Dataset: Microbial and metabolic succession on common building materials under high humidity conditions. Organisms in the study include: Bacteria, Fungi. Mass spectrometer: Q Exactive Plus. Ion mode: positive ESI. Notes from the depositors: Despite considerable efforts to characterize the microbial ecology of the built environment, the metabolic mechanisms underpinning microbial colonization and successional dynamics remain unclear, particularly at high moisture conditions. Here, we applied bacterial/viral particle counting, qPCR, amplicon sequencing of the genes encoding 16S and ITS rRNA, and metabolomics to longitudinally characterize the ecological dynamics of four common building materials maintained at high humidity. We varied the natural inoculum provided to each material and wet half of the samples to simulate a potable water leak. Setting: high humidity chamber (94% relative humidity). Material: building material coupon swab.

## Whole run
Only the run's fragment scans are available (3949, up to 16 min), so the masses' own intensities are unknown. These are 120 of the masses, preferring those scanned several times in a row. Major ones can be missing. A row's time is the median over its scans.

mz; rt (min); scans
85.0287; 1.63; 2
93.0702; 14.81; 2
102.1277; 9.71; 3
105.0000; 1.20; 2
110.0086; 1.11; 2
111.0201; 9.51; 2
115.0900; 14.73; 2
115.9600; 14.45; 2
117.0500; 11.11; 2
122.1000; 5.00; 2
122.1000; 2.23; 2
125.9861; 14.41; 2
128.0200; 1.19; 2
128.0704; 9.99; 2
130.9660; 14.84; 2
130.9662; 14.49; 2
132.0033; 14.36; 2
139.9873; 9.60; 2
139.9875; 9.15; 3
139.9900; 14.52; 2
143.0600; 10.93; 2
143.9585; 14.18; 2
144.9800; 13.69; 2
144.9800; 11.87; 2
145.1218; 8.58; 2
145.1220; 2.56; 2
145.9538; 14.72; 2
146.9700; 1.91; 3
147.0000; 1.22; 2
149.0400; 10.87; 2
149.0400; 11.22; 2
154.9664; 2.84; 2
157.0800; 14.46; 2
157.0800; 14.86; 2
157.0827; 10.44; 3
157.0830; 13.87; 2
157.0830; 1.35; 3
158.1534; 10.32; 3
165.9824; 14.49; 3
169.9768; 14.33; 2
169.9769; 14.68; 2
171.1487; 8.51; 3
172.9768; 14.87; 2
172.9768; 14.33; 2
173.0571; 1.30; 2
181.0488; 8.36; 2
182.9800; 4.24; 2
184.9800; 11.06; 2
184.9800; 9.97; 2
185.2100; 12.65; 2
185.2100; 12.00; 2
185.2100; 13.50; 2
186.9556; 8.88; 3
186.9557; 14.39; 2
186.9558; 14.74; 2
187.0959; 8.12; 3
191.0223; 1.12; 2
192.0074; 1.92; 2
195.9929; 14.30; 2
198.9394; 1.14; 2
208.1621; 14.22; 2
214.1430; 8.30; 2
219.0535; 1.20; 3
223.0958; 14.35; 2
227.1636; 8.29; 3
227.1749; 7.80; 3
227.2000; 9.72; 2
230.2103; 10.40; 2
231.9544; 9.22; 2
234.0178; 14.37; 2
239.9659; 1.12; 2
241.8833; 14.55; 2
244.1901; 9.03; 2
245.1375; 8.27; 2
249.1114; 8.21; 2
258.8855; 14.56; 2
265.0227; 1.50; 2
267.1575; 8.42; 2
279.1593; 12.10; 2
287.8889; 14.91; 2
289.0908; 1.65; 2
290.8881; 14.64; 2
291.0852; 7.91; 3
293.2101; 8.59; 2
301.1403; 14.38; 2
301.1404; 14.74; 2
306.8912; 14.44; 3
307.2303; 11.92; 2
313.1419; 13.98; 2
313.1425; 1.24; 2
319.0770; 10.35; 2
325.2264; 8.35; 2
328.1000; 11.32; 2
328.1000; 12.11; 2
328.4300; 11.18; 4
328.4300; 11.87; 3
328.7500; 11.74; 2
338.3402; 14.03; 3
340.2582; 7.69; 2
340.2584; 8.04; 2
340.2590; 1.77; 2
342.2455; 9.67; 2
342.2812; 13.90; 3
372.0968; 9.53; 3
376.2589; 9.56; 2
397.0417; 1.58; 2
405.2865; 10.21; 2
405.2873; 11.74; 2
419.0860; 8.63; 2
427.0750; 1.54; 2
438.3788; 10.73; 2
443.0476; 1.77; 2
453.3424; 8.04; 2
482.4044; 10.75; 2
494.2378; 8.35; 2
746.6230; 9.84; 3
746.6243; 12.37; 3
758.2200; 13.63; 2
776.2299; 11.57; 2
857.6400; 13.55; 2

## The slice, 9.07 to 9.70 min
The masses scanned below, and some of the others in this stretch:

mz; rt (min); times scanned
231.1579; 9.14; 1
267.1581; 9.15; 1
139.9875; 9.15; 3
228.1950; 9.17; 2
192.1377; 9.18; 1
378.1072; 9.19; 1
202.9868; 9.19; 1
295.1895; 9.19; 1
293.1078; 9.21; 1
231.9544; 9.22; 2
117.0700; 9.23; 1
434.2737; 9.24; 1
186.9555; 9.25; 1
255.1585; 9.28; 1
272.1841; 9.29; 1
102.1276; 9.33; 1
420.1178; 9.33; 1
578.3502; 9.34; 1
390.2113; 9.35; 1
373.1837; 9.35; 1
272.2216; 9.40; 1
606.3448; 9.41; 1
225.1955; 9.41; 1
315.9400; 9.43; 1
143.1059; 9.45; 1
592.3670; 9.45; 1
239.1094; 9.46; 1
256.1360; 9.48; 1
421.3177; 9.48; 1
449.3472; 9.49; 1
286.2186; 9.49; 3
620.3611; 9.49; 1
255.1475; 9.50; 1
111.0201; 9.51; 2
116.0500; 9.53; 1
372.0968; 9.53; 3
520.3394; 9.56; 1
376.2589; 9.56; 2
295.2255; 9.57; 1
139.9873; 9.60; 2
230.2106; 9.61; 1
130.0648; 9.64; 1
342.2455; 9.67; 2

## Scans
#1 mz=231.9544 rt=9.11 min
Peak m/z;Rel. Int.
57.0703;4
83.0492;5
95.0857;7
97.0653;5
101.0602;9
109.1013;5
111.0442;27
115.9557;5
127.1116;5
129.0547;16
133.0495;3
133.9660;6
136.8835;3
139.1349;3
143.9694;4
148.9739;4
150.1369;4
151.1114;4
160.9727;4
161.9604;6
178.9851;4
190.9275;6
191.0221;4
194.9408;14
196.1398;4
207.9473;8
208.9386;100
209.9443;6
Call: Reads as inorganic or metal-containing ion. This scan alone may not settle the call.

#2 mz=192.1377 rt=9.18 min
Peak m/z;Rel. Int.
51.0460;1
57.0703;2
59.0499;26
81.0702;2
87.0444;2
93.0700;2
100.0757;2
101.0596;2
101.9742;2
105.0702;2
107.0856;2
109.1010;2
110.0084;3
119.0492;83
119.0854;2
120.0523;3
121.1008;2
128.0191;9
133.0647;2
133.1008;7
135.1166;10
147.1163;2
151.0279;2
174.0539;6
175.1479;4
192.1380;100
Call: The ion is C12H18NO+. Likely class: Benzene and substituted derivatives.
Annotated peaks: 192.1380 precursor; 135.1166 C10H15+ (C2H3NO lost); 133.1008 C10H13+ (C2H5NO lost); 119.0492 C8H7O+ (C4H11N lost); 59.0499 C3H7O+

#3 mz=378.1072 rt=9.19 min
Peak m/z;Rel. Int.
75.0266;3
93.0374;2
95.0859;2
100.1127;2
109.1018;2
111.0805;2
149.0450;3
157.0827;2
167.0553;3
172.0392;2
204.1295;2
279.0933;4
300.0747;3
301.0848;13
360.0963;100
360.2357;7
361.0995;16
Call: C20H16N3O5+; most likely C20H15N3O5 as [M+H]+. No structure assigned.
Annotated peaks: 360.0963 C20H14N3O4+ (H2O lost)

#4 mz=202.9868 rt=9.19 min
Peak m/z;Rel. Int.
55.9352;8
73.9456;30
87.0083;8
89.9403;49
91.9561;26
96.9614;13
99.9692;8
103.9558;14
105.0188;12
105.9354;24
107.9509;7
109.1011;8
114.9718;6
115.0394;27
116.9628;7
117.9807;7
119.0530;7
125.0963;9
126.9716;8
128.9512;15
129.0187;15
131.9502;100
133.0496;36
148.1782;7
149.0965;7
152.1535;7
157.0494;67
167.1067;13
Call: Reads as inorganic or metal-containing ion.

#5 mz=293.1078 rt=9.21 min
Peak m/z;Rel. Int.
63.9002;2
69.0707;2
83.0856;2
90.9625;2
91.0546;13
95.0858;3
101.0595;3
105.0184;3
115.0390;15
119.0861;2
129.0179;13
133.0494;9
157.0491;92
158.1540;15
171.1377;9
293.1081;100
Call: Small ions: 91.0546 C7H7+. Formula: undetermined. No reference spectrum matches.

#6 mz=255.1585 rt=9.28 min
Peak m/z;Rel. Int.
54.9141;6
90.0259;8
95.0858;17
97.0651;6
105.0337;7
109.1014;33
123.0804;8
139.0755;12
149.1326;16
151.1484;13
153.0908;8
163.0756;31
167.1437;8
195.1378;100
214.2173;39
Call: C14H23O4+; most likely C14H22O4 as [M+H]+. No structure assigned.
Annotated peaks: 195.1378 C12H19O2+ (C2H4O2 lost); 167.1437 C11H19O+ (C3H4O3 lost); 153.0908 C9H13O2+; 151.1484 C11H19+; 149.1326 C11H17+; 139.0755 C8H11O2+; 123.0804 C8H11O+; 109.1014 C8H13+; 105.0337 C7H5O+; 97.0651 C6H9O+; 95.0858 C7H11+

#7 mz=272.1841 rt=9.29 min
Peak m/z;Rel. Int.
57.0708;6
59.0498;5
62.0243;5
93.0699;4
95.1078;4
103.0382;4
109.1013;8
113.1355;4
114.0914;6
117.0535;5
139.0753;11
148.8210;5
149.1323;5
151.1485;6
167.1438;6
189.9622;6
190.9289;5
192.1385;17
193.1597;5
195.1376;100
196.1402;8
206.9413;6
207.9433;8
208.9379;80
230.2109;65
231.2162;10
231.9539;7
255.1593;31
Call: Comes out with scan 6, and together they fit one molecule, C14H22O4, as [M+H]+ there and [M+NH4]+ here. The ion is then C14H26NO4+.
Annotated peaks: 255.1593 C14H23O4+ (NH3 lost); 195.1376 C12H19O2+ (C2H7NO2 lost); 193.1597 C13H21O+ (CH5NO3 lost); 192.1385 C12H18NO+; 167.1438 C11H19O+; 151.1485 C11H19+; 149.1323 C11H17+; 139.0753 C8H11O2+; 117.0535 C5H9O3+; 109.1013 C8H13+; 103.0382 C4H7O3+; 93.0699 C7H9+; 59.0498 C3H7O+; 57.0708 C4H9+

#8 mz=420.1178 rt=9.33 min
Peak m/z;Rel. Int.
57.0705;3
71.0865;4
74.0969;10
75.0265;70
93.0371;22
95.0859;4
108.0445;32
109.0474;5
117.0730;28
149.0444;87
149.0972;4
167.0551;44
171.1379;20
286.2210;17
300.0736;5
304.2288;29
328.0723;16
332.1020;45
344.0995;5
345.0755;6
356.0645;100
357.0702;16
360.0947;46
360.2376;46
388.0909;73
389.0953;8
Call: Precursor loses CH4O to 388.0909. Candidate ion formulas, none certain: C17H21F3N3O4S+ 0.81. Top candidate: [M+H]+ of C17H20F3N3O4S. If C17H21F3N3O4S+: peaks explained: 388.0909 C16H17F3N3O3S+, 345.0755 C16H16F3O3S+, 300.0736 C16H9F3N3+, 171.1379 C10H19O2+, 117.0730 C6H13S+, 95.0859 C7H11+, 93.0371 C3H9OS+, 75.0265 C3H7S+, 74.0969 C4H12N+. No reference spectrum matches.

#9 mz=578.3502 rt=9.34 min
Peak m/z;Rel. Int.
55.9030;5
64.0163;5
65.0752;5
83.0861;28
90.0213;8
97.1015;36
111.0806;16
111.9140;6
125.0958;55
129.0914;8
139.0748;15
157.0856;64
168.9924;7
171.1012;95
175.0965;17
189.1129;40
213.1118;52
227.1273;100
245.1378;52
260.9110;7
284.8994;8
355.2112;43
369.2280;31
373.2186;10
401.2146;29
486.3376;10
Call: Best ion formula, uncertain: C28H52NO11+.
Annotated peaks: 401.2146 C20H33O8+; 369.2280 C20H33O6+; 355.2112 C19H31O6+; 245.1378 C12H21O5+; 227.1273 C12H19O4+; 213.1118 C11H17O4+; 189.1129 C9H17O4+; 175.0965 C8H15O4+; 171.1012 C9H15O3+; 157.0856 C8H13O3+; 139.0748 C8H11O2+; 129.0914 C7H13O2+; 125.0958 C8H13O+; 111.0806 C7H11O+; 97.1015 C7H13+; 83.0861 C6H11+

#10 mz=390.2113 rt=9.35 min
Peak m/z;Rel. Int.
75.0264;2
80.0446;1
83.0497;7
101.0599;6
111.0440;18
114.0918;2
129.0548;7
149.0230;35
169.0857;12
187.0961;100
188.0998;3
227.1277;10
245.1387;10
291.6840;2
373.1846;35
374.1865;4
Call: The ion is C18H32NO8+.
Annotated peaks: 373.1846 C18H29O8+ (NH3 lost); 245.1387 C12H21O5+; 227.1277 C12H19O4+; 187.0961 C9H15O4+; 169.0857 C9H13O3+; 149.0230 C8H5O3+; 129.0548 C6H9O3+; 111.0440 C6H7O2+; 101.0599 C5H9O2+; 83.0497 C5H7O+

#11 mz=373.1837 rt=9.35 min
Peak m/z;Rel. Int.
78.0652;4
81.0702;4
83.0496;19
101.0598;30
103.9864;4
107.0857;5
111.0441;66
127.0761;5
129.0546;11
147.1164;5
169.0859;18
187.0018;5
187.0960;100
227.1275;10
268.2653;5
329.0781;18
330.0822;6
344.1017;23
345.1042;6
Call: The ion is C18H29O8+. This ion alone may not settle the call.
Annotated peaks: 227.1275 C12H19O4+; 187.0960 C9H15O4+; 169.0859 C9H13O3+; 147.1164 C11H15+; 129.0546 C6H9O3+; 127.0761 C7H11O2+; 111.0441 C6H7O2+; 107.0857 C8H11+; 101.0598 C5H9O2+; 83.0496 C5H7O+; 81.0702 C6H9+

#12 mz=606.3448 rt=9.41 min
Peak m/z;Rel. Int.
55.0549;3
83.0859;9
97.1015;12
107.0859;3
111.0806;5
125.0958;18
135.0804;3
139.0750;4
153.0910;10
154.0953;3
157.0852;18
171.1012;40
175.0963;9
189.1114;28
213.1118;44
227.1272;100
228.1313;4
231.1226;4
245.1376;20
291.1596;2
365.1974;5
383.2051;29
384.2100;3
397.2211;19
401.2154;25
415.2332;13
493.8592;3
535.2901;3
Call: Best ion formula, uncertain: C29H52NO12+.
Annotated peaks: 415.2332 C21H35O8+; 401.2154 C20H33O8+; 397.2211 C21H33O7+; 383.2051 C20H31O7+; 245.1376 C12H21O5+; 227.1272 C12H19O4+; 213.1118 C11H17O4+; 189.1114 C9H17O4+; 175.0963 C8H15O4+; 171.1012 C9H15O3+; 157.0852 C8H13O3+; 153.0910 C9H13O2+; 139.0750 C8H11O2+; 125.0958 C8H13O+; 111.0806 C7H11O+; 97.1015 C7H13+; 83.0859 C6H11+

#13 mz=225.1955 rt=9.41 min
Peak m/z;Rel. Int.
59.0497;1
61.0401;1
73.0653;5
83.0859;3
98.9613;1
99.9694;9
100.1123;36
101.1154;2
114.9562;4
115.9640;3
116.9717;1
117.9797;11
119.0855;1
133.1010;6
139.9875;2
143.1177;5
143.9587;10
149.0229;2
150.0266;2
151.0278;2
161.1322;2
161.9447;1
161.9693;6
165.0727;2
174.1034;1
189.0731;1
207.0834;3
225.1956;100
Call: Tentatively Dicyclohexylurea, O=C(NC1CCCCC1)NC1CCCCC1 (C13H24N2O, [M+H]+). Likely class: Organic carbonic acids and derivatives.
Annotated peaks: 225.1956 precursor; 161.1322 C12H17+; 143.1177 C7H15N2O+ (C6H10 lost); 133.1010 C10H13+; 100.1123 C6H14N+; 83.0859 C6H11+; 73.0653 C4H9O+
Candidates for C13H24N2O [M+H]+, with the chance of each: 0.61 Dicyclohexylurea, O=C(NC1CCCCC1)NC1CCCCC1; 0.39 not listed

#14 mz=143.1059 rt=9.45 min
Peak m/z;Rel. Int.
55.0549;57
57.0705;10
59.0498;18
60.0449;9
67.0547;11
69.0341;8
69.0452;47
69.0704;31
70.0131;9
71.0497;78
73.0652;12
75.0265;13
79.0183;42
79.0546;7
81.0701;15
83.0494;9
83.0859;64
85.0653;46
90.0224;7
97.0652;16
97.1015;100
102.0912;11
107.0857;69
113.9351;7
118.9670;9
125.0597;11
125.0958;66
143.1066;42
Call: C8H15O2+; most likely C8H14O2 as [M+H]+. No structure assigned.
Annotated peaks: 143.1066 precursor; 125.0958 C8H13O+ (H2O lost); 107.0857 C8H11+ (2 H2O lost); 97.1015 C7H13+ (CH2O2 lost); 97.0652 C6H9O+ (C2H6O lost); 85.0653 C5H9O+ (C3H6O lost); 83.0859 C6H11+ (C2H4O2 lost); 83.0494 C5H7O+ (C3H8O lost); 81.0701 C6H9+ (C2H6O2 lost); 79.0546 C6H7+; 73.0652 C4H9O+ (C4H6O lost); 71.0497 C4H7O+ (C4H8O lost); 69.0704 C5H9+ (C3H6O2 lost); 69.0341 C4H5O+ (C4H10O lost); 67.0547 C5H7+ (C3H8O2 lost); 59.0498 C3H7O+ (C5H8O lost); 57.0705 C4H9+ (C4H6O2 lost); 55.0549 C4H7+ (C4H8O2 lost)

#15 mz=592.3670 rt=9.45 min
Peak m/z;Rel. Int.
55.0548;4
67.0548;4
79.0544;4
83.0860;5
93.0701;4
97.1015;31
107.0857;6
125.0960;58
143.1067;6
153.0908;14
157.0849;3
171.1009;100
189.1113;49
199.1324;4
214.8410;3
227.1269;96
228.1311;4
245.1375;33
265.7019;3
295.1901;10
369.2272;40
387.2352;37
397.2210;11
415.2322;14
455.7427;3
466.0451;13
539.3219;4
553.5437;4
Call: C29H54NO11+; most likely C29H50O11 as [M+NH4]+. No structure assigned.
Annotated peaks: 415.2322 C21H35O8+; 387.2352 C20H35O7+; 369.2272 C20H33O6+; 295.1901 C17H27O4+; 245.1375 C12H21O5+; 227.1269 C12H19O4+; 199.1324 C11H19O3+; 189.1113 C9H17O4+; 171.1009 C9H15O3+; 153.0908 C9H13O2+; 143.1067 C8H15O2+; 125.0960 C8H13O+; 107.0857 C8H11+; 97.1015 C7H13+; 83.0860 C6H11+; 79.0544 C6H7+; 67.0548 C5H7+

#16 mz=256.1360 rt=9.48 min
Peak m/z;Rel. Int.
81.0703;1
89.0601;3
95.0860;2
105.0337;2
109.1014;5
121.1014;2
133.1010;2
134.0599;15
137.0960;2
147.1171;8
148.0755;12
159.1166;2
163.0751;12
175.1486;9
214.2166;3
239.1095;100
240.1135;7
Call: C13H22NO2S+; most likely C13H21NO2S as [M+H]+. No structure assigned. Likely class: Benzene and substituted derivatives.
Annotated peaks: 239.1095 C13H19O2S+ (NH3 lost); 175.1486 C13H19+ (H3NO2S lost); 163.0751 C10H11O2+; 148.0755 C9H10NO+; 147.1171 C11H15+; 134.0599 C8H8NO+; 109.1014 C8H13+
Candidates for C13H21NO2S [M+H]+, with the chance of each: 0.43 CCCSc1cc(OC)c(CCN)cc1OC; 0.04 4-heptylbenzenesulfonamide, CCCCCCCc1ccc(S(N)(=O)=O)cc1; 0.53 not listed

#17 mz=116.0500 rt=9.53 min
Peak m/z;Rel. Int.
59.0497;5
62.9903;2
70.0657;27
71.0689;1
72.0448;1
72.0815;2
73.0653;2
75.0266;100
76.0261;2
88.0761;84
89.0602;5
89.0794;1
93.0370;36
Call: Formula: undetermined. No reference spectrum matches.

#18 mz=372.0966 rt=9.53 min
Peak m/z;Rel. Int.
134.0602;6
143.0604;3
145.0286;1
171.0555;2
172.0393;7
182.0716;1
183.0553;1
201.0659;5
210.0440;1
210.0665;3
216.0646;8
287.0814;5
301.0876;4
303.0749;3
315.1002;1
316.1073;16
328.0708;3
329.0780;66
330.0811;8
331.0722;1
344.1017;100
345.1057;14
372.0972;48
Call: C21H14N3O4+; most likely C21H13N3O4 as [M+H]+. No structure assigned.
Annotated peaks: 372.0972 precursor; 344.1017 C20H14N3O3+ (CO lost); 329.0780 C19H11N3O3+•; 316.1073 C19H14N3O2+ (C2O2 lost); 301.0876 C20H13O3+ (CHN3O lost); 287.0814 C18H11N2O2+ (C3H3NO2 lost); 201.0659 C11H9N2O2+; 172.0393 C10H6NO2+
Candidates for C21H13N3O4 [M+H]+, with the chance of each: 0.09 CN1C(=O)C2(c3ccccc31)c1c(c3ccccc3oc1=O)OC(=N)C2C#N; 0.07 Cc1cccc2c1NC(=O)C21C(C#N)=C(N)Oc2c1c(=O)oc1ccccc21; 0.84 not listed

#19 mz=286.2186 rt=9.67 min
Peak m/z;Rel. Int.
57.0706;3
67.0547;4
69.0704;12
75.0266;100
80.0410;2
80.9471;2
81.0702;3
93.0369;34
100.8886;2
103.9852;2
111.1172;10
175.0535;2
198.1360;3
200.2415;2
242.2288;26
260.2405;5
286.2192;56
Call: Candidate ion formulas, none certain: C16H32NOS+ 0.81. Top candidate: [M+H]+ of C16H31NOS. If C16H32NOS+: assigned product ions: 111.1172 C8H15+, 93.0369 C3H9OS+, 75.0266 C3H7S+, 69.0704 C5H9+. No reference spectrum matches.

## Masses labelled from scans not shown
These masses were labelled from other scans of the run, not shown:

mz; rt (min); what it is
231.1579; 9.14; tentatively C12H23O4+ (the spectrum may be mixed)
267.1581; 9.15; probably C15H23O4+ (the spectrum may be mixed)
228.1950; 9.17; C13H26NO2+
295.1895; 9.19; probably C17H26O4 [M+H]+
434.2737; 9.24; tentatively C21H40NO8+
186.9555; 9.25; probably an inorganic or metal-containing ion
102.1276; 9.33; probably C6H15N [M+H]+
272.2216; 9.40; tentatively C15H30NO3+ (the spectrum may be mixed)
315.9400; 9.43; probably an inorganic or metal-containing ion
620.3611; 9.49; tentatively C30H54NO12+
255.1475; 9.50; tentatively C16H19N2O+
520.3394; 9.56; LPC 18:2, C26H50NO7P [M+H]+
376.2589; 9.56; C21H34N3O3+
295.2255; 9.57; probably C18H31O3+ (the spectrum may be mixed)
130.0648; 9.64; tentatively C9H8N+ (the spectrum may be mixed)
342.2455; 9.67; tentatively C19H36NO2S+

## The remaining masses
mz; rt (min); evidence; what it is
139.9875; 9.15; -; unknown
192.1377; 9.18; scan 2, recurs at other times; C12H18NO+ (perhaps background, or a peak's tail)
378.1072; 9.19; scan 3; probably C20H15N3O5 [M+H]+
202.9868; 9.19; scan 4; probably an inorganic or metal-containing ion
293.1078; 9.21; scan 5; unknown
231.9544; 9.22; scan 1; probably an inorganic or metal-containing ion
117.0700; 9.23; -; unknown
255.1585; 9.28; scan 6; probably C14H22O4 [M+H]+
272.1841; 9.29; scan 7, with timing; probably [M+NH4]+ of the molecule that gives 255.1585 (C14H22O4)
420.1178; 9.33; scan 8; unknown
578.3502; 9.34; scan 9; tentatively C28H52NO11+
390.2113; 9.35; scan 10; C18H32NO8+
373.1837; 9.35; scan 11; probably C18H29O8+
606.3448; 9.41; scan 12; tentatively C29H52NO12+
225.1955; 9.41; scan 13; tentatively Dicyclohexylurea, C13H24N2O [M+H]+, usually a lab contaminant
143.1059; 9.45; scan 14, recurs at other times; probably C8H14O2 [M+H]+ (perhaps background, or a peak's tail)
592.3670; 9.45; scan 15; probably C29H50O11 [M+NH4]+
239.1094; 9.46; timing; probably [M+H-NH3]+ of the molecule that gives 256.1360 (C13H21NO2S)
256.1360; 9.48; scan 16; probably C13H21NO2S [M+H]+
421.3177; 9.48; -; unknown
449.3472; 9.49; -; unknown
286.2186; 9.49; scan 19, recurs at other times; unknown (perhaps background, or a peak's tail)
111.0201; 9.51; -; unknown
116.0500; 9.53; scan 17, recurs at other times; unknown (perhaps background, or a peak's tail)
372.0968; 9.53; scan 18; probably C21H13N3O4 [M+H]+
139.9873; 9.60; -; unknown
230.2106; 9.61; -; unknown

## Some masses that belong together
- At 9.28 min, 2 masses probably come from one molecule, C14H22O4: 255.1585 [M+H]+ and 272.1841 [M+NH4]+.
- At 9.48 min, 2 masses probably come from one molecule, C13H21NO2S: 256.1360 [M+H]+ and 239.1094 [M+H-NH3]+.